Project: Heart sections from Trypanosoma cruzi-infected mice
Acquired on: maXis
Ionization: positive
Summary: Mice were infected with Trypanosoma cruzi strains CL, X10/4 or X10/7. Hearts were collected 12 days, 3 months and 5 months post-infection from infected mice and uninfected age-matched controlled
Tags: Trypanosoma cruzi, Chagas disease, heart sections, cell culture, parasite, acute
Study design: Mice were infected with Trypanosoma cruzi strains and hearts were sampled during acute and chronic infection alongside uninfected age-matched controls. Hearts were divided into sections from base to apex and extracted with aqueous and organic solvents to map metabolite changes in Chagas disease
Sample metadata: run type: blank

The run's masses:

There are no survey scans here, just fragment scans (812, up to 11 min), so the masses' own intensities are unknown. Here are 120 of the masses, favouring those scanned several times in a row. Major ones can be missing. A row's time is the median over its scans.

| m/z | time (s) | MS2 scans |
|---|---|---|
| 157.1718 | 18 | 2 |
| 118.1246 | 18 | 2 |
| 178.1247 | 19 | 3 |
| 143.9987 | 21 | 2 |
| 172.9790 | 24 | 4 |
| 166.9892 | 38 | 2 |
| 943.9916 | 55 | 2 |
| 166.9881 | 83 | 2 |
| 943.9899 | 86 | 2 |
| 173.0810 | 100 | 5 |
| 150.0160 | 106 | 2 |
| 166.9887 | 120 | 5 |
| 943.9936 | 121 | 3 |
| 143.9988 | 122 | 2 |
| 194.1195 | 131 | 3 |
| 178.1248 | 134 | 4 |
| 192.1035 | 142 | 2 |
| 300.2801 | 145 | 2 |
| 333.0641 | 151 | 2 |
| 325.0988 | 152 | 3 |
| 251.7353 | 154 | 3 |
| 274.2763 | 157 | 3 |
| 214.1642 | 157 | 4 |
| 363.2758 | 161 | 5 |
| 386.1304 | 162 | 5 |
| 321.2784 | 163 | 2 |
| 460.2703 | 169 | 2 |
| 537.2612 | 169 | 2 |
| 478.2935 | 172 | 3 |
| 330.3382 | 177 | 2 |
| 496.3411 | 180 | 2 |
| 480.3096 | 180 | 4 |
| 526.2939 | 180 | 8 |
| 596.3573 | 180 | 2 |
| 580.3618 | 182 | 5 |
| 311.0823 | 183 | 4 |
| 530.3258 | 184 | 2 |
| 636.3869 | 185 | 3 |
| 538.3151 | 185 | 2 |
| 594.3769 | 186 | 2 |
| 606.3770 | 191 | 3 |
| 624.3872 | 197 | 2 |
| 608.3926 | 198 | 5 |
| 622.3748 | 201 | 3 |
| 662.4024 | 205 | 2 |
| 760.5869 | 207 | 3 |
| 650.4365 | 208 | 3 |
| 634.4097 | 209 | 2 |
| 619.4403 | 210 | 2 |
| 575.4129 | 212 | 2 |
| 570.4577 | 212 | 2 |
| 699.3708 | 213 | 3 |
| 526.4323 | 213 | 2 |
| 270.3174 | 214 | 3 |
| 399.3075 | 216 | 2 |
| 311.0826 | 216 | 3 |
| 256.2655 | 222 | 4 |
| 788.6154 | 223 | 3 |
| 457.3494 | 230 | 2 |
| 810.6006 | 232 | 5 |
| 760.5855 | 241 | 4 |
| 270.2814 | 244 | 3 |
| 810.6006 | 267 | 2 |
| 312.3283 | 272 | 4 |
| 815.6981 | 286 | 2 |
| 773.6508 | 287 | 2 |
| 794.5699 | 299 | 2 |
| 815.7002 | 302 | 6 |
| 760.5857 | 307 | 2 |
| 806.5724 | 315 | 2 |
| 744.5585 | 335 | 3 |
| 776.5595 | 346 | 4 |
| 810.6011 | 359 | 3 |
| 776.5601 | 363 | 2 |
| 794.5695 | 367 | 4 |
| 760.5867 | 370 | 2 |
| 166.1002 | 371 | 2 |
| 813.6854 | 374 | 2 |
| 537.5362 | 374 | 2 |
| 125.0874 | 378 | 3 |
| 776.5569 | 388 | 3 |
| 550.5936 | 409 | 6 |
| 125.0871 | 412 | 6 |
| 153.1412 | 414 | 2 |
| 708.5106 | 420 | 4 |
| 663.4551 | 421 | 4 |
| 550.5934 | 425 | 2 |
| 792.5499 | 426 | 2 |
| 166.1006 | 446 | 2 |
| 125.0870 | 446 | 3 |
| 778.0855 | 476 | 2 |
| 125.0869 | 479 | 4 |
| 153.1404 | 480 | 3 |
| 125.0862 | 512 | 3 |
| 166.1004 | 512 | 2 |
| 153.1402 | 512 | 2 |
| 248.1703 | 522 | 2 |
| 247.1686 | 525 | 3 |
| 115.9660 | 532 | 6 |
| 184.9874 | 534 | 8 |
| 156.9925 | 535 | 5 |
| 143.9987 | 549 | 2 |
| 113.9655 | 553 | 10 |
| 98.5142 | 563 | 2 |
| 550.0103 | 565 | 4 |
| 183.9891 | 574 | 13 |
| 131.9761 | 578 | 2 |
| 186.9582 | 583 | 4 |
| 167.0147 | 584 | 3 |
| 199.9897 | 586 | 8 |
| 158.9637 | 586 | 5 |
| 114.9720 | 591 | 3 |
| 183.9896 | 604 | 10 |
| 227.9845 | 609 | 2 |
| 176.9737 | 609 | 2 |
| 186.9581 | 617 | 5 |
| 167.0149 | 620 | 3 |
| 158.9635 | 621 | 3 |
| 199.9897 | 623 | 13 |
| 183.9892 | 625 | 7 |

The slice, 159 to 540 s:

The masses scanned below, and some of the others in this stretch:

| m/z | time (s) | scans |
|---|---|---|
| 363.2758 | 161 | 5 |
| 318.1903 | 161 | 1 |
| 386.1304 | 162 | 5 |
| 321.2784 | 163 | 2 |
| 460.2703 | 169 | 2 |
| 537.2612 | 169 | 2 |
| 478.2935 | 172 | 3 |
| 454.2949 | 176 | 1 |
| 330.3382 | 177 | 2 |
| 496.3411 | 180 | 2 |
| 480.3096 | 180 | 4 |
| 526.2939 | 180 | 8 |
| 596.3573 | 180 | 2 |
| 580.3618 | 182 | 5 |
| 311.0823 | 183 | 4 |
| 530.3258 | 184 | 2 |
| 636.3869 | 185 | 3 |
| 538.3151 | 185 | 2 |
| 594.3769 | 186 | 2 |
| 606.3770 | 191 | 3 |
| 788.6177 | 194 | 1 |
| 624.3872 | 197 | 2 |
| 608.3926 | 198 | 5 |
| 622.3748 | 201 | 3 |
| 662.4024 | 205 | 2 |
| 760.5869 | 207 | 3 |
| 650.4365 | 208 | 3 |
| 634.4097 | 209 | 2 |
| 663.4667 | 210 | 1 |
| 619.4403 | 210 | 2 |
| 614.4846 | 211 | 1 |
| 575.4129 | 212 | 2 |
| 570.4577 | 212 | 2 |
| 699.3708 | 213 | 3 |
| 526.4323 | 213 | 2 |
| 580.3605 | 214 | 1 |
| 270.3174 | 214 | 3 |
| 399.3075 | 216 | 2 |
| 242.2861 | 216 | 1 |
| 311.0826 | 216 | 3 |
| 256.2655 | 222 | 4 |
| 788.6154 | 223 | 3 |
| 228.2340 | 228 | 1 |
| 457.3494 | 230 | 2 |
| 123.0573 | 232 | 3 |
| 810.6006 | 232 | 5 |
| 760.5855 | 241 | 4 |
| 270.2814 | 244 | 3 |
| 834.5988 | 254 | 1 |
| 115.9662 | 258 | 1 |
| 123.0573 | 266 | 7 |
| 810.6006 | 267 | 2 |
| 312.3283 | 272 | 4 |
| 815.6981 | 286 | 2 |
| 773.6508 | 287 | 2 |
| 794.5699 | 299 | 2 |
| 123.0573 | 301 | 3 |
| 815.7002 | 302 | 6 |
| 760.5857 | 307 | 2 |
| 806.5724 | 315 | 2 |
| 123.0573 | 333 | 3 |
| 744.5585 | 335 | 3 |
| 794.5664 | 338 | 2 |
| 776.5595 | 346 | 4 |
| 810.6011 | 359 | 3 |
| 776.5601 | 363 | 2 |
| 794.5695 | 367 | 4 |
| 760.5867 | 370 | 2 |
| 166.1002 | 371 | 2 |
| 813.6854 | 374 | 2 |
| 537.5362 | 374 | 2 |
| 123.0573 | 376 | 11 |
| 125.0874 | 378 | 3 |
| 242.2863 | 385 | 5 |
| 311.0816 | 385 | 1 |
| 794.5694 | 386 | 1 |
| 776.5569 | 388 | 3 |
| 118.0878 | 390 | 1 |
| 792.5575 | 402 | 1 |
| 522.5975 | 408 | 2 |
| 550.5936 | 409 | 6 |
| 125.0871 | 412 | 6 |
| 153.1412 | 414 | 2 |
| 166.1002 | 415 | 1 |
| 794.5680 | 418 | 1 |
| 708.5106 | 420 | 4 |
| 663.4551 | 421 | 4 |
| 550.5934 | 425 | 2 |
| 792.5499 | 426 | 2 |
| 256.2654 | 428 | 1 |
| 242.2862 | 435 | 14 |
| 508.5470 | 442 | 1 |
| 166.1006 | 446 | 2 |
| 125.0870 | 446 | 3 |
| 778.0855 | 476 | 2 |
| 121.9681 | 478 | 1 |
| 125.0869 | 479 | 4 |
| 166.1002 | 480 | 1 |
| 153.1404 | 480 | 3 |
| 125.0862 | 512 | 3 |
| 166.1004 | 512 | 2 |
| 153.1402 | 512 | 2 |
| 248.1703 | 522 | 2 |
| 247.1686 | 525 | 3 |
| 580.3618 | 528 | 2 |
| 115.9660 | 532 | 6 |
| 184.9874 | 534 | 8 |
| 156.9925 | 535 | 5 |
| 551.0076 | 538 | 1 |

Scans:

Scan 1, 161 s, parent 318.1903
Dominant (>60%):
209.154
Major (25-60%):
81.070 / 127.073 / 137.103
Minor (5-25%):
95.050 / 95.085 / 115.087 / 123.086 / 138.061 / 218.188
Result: Fragments with one fitting formula: 115.087 C5H11N2O+, 95.085 C7H11+, 95.050 C6H7O+, 81.070 C6H9+. No formula scored well. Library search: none.

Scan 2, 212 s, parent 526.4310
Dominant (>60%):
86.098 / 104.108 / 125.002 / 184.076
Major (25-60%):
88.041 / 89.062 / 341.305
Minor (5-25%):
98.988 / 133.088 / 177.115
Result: Fragments with one fitting formula: 104.108 C5H14NO+. Possible markers: 104.108 (choline). No formula scored well. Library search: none.

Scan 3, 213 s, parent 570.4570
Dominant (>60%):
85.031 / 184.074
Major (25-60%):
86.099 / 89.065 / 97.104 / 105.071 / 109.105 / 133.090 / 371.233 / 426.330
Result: No formula scored well. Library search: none.

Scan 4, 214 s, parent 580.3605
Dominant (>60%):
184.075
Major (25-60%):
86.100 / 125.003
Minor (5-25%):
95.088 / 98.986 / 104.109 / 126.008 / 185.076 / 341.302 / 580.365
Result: Best ion formula, uncertain: C28H55NO9P+. (p = 0.74). Likely class: Glycerophospholipids.
Peak formulas, by exact mass: m/z 184.075 C12H10NO+; m/z 580.365 C28H55NO9P+ precursor

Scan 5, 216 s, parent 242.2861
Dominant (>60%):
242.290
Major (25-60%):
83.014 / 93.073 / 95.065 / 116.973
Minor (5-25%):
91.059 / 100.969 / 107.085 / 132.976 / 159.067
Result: Best ion formula, uncertain: C16H36N+. A better scan would help confirm this.

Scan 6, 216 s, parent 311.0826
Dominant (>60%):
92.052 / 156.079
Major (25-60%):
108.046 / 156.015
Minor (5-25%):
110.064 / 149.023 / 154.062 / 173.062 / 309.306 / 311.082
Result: [M+H]+ of C12H14N4O4S, probably Sulfadimethoxine, COc1cc(NS(=O)(=O)c2ccc(N)cc2)nc(OC)n1. (p = 0.80).
Candidates for C12H14N4O4S [M+H]+, with the chance of each: Sulfadimethoxine, COc1cc(NS(=O)(=O)c2ccc(N)cc2)nc(OC)n1 0.80; Sulfadoxine, COc1ncnc(NS(=O)(=O)c2ccc(N)cc2)c1OC 0.11; sulphamoprine, COc1cc(OC)nc(NS(=O)(=O)c2ccc(N)cc2)n1 0.06; none of these 0.03
Peak formulas, by exact mass: m/z 92.052 C3H10NS+; m/z 149.023 C8H5O3+; m/z 154.062 C8H10O3+•; m/z 311.082 C12H15N4O4S+ precursor

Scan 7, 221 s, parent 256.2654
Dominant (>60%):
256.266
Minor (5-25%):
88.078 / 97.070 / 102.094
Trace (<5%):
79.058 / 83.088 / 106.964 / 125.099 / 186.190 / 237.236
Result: The ion is C16H34NO+. A better scan would help confirm this.

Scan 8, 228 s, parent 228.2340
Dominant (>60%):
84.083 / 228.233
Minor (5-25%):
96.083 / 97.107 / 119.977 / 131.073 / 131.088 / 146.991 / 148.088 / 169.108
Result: Best ion formula, uncertain: C14H30NO+. A better scan would help confirm this. Much of the strong signal is not assigned to this ion.

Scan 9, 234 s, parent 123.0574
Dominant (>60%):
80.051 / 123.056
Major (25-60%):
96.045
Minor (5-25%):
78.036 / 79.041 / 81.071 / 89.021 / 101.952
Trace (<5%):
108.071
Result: Precursor loses HNCO to 80.051, CH3NO to 78.036. No formula scored well. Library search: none.

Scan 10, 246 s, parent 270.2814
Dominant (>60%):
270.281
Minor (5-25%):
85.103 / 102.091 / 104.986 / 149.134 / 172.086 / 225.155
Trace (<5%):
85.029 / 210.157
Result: Best ion formula, uncertain: C17H36NO+. A better scan would help confirm this.

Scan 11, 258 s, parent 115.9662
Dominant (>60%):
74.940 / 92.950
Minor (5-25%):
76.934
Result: Reads as inorganic or metal-containing ion. (p = 0.80)

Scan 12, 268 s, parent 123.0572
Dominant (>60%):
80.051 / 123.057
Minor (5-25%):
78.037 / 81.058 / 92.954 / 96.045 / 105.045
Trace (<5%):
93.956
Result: Precursor loses HNCO to 80.051. Fragments with one fitting formula: 105.045 C6H5N2+, 96.045 C5H6NO+, 80.051 C5H6N+. No formula scored well. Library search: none.

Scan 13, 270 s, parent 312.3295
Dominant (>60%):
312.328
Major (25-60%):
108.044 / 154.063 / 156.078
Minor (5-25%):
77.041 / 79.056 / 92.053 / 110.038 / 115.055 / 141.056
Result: No formula scored well. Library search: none.

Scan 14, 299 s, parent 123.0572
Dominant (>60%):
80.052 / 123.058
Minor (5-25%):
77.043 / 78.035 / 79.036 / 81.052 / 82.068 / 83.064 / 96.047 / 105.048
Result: Precursor loses HCN to 96.047, HNCO to 80.052, CH3NO to 78.035. Fragments with one fitting formula: 78.035 C5H4N+. No formula scored well. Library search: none.

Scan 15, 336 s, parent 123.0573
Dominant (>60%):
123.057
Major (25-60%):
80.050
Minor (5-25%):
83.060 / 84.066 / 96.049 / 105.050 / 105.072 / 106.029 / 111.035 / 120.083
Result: Precursor loses HNCO to 80.050. Fragments with one fitting formula: 80.050 C5H6N+. No formula scored well. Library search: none.

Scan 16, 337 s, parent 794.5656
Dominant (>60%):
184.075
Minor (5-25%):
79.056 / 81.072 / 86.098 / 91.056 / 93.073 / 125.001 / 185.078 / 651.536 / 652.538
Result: Best ion formula, uncertain: C45H81NO8P+. (p = 0.86). Likely class: Glycerophospholipids. A better scan would help confirm this.
Peak formulas, by exact mass: m/z 184.075 C12H10NO+

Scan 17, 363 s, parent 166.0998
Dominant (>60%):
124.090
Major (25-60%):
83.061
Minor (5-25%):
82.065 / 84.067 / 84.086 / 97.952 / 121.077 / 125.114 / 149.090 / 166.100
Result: Precursor loses C2H2O to 124.090, CH3NO to 121.077. Fragments with one fitting formula: 83.061 C4H7N2+. No formula scored well. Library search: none.

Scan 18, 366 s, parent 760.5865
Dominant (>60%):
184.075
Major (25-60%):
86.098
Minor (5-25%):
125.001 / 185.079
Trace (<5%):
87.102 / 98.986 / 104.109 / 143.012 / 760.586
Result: Ion C42H83NO8P+, likely [M+H]+ of C42H82NO8P; structure open. (p = 0.91). Likely class: Glycerophospholipids. A better scan would help confirm this.
Peak formulas, by exact mass: m/z 184.075 C12H10NO+; m/z 760.586 C42H83NO8P+ precursor

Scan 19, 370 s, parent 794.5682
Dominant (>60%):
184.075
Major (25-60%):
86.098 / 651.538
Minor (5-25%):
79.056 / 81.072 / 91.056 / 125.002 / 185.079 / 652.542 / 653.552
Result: The ion is C45H81NO8P+. (p = 0.97). Likely class: Glycerophospholipids. A better scan would help confirm this.
Peak formulas, by exact mass: m/z 184.075 C12H10NO+; m/z 651.538 C43H71O4+; m/z 652.542 C39H75NO4P+; m/z 653.552 C43H73O4+

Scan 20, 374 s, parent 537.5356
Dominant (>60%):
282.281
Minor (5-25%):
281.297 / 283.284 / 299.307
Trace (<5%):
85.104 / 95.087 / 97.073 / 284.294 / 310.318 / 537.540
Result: Tentatively N-[2-(hexadecanoylamino)ethyl]hexadecanamide, CCCCCCCCCCCCCCCC(=O)NCCNC(=O)CCCCCCCCCCCCCCC or a related isomer (C34H68N2O2, [M+H]+). (p = 0.68). Likely class: Fatty Acyls.
Peak formulas, by exact mass: m/z 281.297 C18H37N2+; m/z 282.281 C18H36NO+; m/z 299.307 C18H39N2O+; m/z 537.540 C34H69N2O2+ precursor

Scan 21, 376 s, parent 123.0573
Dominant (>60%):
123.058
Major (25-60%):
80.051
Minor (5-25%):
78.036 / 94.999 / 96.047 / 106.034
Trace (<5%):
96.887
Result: Precursor loses HCN to 96.047, HNCO to 80.051, CH3NO to 78.036. No formula scored well. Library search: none.

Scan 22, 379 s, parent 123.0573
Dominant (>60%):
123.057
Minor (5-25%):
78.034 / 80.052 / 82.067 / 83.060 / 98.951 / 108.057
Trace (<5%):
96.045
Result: Precursor loses HCN to 96.045, HNCO to 80.052. Fragments with one fitting formula: 96.045 C5H6NO+, 78.034 C5H4N+. No formula scored well. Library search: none.

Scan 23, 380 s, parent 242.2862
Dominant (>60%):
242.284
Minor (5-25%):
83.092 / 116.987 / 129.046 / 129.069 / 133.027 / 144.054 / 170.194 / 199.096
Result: Best ion formula, uncertain: C16H36N+. A better scan would help confirm this.

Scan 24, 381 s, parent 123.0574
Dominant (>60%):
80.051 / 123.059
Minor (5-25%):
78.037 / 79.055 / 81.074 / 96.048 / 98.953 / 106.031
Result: Precursor loses HCN to 96.048, HNCO to 80.051. Fragments with one fitting formula: 79.055 C6H7+. No formula scored well. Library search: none.

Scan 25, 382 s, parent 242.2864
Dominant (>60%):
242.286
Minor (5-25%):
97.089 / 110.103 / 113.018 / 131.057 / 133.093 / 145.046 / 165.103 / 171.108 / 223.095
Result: Best ion formula, uncertain: C16H36N+. A better scan would help confirm this.

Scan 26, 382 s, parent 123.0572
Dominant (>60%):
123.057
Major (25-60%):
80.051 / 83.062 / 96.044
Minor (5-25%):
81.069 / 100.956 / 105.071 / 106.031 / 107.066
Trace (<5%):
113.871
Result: Precursor loses NH3 to 106.031, HNCO to 80.051. No formula scored well. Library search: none.

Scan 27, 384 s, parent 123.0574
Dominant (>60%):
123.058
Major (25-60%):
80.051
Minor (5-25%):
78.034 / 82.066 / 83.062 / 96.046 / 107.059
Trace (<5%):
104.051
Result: Precursor loses HCN to 96.046, HNCO to 80.051. No formula scored well. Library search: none.

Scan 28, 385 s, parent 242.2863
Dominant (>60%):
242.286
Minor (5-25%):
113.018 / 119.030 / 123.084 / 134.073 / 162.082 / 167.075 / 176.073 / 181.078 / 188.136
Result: Best ion formula, uncertain: C16H36N+. A better scan would help confirm this.

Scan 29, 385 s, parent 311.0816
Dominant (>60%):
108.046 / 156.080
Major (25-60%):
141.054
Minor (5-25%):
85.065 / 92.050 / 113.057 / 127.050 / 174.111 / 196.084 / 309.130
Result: Likely Sulfadimethoxine, COc1cc(NS(=O)(=O)c2ccc(N)cc2)nc(OC)n1 or a close isomer (C12H14N4O4S, [M+H]+). (p = 0.88).
Candidates for C12H14N4O4S [M+H]+, with the chance of each: Sulfadimethoxine, COc1cc(NS(=O)(=O)c2ccc(N)cc2)nc(OC)n1 0.48; Sulfadoxine, COc1ncnc(NS(=O)(=O)c2ccc(N)cc2)c1OC 0.21; sulphamoprine, COc1cc(OC)nc(NS(=O)(=O)c2ccc(N)cc2)n1 0.06; none of these 0.25
Peak formulas, by exact mass: m/z 85.065 C5H9O+; m/z 92.050 C6H6N+; m/z 127.050 C5H7N2O2+; m/z 141.054 C7H9O3+; m/z 156.080 C11H10N+; m/z 196.084 C9H12N2O3+•

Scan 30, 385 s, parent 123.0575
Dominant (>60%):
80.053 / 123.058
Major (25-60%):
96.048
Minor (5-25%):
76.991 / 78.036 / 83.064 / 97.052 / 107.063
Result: Precursor loses HNCO to 80.053, CH3NO to 78.036. No formula scored well. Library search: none.

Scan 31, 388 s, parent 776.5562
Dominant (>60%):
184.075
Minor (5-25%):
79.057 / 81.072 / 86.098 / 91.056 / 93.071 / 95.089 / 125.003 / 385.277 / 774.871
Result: The ion is C45H79NO7P+. (p = 0.97). Likely class: Glycerophospholipids. A better scan would help confirm this.
Peak formulas, by exact mass: m/z 93.071 C7H9+; m/z 184.075 C12H10NO+

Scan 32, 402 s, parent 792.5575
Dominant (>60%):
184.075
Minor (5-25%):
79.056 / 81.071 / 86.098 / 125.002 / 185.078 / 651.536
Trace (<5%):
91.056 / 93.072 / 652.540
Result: The ion is C45H79NO8P+. (p = 0.93). Likely class: Glycerophospholipids. A better scan would help confirm this.
Peak formulas, by exact mass: m/z 184.075 C12H10NO+; m/z 651.536 C43H71O4+

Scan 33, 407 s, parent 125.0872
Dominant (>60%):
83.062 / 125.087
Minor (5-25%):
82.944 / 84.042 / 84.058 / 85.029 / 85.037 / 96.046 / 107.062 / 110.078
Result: No formula scored well. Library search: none.

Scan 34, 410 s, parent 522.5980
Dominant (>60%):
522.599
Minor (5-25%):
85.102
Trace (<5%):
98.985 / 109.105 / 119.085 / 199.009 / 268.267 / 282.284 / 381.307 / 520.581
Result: The ion is C36H76N+.

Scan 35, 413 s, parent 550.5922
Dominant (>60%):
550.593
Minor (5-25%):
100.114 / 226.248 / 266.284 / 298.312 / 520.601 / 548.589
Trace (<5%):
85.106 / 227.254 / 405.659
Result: Best ion formula, uncertain: C37H76NO+.

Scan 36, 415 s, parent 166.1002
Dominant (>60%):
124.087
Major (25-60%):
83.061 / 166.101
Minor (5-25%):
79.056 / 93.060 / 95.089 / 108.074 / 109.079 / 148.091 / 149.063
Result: Precursor loses H2O to 148.091. Fragments with one fitting formula: 83.061 C4H7N2+. No formula scored well. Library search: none.

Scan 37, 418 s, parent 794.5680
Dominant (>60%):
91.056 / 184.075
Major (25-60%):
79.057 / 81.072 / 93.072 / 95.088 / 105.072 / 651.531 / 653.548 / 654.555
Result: The ion is C45H81NO8P+. A better scan would help confirm this.

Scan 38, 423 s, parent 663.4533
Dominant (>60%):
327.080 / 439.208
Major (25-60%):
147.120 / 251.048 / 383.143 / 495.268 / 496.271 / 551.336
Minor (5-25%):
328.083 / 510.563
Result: The ion is C42H64O4P+. A better scan would help confirm this.

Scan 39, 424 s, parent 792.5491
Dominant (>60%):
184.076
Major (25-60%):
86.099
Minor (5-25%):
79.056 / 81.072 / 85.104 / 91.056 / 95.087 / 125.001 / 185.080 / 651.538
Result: Ion C45H79NO8P+, likely [M+H]+ of C45H78NO8P; structure open. (p = 0.83). Likely class: Glycerophospholipids. A better scan would help confirm this.
Peak formulas, by exact mass: m/z 184.076 C12H10NO+; m/z 651.538 C43H71O4+

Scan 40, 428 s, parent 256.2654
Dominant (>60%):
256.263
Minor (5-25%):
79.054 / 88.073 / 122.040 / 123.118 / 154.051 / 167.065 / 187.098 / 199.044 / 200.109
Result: Best ion formula, uncertain: C16H34NO+. May be an in-source fragment.

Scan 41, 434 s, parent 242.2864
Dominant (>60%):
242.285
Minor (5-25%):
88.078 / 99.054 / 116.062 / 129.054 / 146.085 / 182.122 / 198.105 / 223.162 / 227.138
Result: Best ion formula, uncertain: C16H36N+. A better scan would help confirm this.

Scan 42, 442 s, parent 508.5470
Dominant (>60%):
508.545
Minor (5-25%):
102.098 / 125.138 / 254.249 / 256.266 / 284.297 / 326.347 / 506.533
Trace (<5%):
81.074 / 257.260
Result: Best ion formula, uncertain: C34H70NO+. A better scan would help confirm this.

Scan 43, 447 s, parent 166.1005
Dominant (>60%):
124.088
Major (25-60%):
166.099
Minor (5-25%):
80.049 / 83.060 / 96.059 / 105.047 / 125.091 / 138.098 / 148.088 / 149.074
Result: No formula scored well. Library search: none.

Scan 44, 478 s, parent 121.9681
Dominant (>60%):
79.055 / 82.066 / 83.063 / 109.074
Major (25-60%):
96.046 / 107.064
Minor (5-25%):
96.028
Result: No formula scored well. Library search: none.

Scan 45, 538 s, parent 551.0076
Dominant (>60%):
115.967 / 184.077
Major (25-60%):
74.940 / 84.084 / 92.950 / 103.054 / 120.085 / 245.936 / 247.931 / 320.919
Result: Fragments with one fitting formula: 103.054 C8H7+. No formula scored well. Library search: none.

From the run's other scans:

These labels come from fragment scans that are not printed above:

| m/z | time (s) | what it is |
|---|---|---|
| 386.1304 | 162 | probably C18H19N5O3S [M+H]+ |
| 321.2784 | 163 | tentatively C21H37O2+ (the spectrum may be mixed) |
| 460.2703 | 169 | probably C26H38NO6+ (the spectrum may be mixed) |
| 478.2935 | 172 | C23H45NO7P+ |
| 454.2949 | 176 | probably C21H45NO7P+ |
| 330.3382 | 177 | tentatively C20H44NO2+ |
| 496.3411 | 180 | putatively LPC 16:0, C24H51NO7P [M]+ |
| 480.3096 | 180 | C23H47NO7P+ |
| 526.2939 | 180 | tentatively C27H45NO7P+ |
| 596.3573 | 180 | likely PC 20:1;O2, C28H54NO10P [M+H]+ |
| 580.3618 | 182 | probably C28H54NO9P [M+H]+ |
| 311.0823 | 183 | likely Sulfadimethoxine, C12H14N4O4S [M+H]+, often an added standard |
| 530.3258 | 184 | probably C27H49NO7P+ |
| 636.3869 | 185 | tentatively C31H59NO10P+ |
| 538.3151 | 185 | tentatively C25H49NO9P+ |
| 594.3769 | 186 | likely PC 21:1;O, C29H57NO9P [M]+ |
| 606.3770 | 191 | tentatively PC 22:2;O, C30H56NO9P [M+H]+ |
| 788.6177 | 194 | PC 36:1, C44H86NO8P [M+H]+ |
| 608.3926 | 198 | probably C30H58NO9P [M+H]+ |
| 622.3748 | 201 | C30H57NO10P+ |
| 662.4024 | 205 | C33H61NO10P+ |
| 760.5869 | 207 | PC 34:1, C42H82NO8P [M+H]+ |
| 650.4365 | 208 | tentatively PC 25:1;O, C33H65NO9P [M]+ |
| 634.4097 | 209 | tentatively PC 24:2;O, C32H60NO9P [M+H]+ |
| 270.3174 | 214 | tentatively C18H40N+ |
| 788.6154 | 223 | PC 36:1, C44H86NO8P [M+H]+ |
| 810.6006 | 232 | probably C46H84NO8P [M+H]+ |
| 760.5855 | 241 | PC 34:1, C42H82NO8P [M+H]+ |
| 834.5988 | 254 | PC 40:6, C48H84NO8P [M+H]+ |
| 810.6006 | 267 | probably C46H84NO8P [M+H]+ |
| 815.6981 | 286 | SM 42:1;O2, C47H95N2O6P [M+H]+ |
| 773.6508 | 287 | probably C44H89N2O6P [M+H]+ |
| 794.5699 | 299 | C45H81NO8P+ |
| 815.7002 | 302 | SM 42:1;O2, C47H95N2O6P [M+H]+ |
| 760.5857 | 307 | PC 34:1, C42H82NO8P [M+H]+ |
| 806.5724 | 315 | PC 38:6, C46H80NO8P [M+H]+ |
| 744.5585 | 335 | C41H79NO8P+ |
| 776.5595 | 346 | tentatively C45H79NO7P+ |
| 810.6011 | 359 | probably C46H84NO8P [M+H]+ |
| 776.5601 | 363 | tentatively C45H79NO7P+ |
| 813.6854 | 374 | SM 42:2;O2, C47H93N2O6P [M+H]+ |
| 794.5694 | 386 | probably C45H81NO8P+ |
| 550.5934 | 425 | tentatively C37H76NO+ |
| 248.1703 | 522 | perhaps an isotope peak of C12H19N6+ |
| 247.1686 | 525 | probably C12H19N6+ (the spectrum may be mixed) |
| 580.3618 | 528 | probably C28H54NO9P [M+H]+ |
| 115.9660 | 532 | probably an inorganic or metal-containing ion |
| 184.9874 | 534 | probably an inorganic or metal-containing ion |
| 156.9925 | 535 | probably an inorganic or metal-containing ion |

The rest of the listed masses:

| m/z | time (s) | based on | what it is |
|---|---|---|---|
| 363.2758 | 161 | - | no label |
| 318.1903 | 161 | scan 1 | no label |
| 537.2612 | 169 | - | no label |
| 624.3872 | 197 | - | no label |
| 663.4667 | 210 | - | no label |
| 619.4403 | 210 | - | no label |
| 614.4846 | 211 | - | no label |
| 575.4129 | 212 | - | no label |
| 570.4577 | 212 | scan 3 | no label |
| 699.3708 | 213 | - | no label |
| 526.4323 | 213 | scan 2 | no label |
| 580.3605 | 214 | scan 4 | tentatively C28H55NO9P+ |
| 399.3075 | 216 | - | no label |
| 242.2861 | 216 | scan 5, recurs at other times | tentatively C16H36N+ (perhaps background, or a peak's tail) |
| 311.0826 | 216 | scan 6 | likely Sulfadimethoxine, C12H14N4O4S [M+H]+, often an added standard |
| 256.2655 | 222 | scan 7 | probably C16H34NO+ |
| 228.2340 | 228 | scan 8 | tentatively C14H30NO+ (the spectrum may be mixed) |
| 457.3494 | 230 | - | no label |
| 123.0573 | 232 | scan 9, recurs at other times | no label (perhaps background, or a peak's tail) |
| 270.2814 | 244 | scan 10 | tentatively C17H36NO+ |
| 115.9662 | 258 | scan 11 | probably an inorganic or metal-containing ion |
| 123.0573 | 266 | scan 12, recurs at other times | no label (perhaps background, or a peak's tail) |
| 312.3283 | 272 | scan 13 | no label |
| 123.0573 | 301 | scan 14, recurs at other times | no label (perhaps background, or a peak's tail) |
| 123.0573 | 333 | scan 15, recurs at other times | no label (perhaps background, or a peak's tail) |
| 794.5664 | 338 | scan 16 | tentatively C45H81NO8P+ |
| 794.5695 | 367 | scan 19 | probably C45H81NO8P+ |
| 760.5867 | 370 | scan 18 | probably C42H82NO8P [M+H]+ |
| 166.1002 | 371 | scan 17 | no label |
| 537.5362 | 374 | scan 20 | tentatively N-[2-(hexadecanoylamino)ethyl]hexadecanamide or an isomer, C34H68N2O2 [M+H]+, usually a lab contaminant |
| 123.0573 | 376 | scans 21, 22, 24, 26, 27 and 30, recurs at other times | no label (perhaps background, or a peak's tail) |
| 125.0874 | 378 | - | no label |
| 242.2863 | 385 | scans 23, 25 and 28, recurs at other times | tentatively C16H36N+ (perhaps background, or a peak's tail) |
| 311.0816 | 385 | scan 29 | likely Sulfadimethoxine or an isomer, C12H14N4O4S [M+H]+, often an added standard |
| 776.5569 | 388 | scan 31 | probably C45H79NO7P+ |
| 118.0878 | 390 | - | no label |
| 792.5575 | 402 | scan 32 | probably C45H79NO8P+ |
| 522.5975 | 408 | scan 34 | probably C36H76N+ |
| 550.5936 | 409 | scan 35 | tentatively C37H76NO+ |
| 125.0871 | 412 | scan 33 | no label |
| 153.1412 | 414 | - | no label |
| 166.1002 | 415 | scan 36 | no label |
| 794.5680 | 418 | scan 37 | probably C45H81NO8P+ |
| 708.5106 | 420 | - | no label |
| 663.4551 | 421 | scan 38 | probably C42H64O4P+ |
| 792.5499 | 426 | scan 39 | probably C45H78NO8P [M+H]+ |
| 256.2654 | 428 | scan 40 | tentatively C16H34NO+ |
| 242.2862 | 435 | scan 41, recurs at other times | tentatively C16H36N+ (perhaps background, or a peak's tail) |
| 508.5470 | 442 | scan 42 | tentatively C34H70NO+ |
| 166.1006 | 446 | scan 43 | no label |
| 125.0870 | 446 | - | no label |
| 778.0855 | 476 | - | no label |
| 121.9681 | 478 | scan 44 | no label |
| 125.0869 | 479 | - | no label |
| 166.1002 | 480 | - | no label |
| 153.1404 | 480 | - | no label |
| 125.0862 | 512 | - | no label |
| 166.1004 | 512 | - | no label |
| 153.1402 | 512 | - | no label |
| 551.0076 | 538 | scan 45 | no label |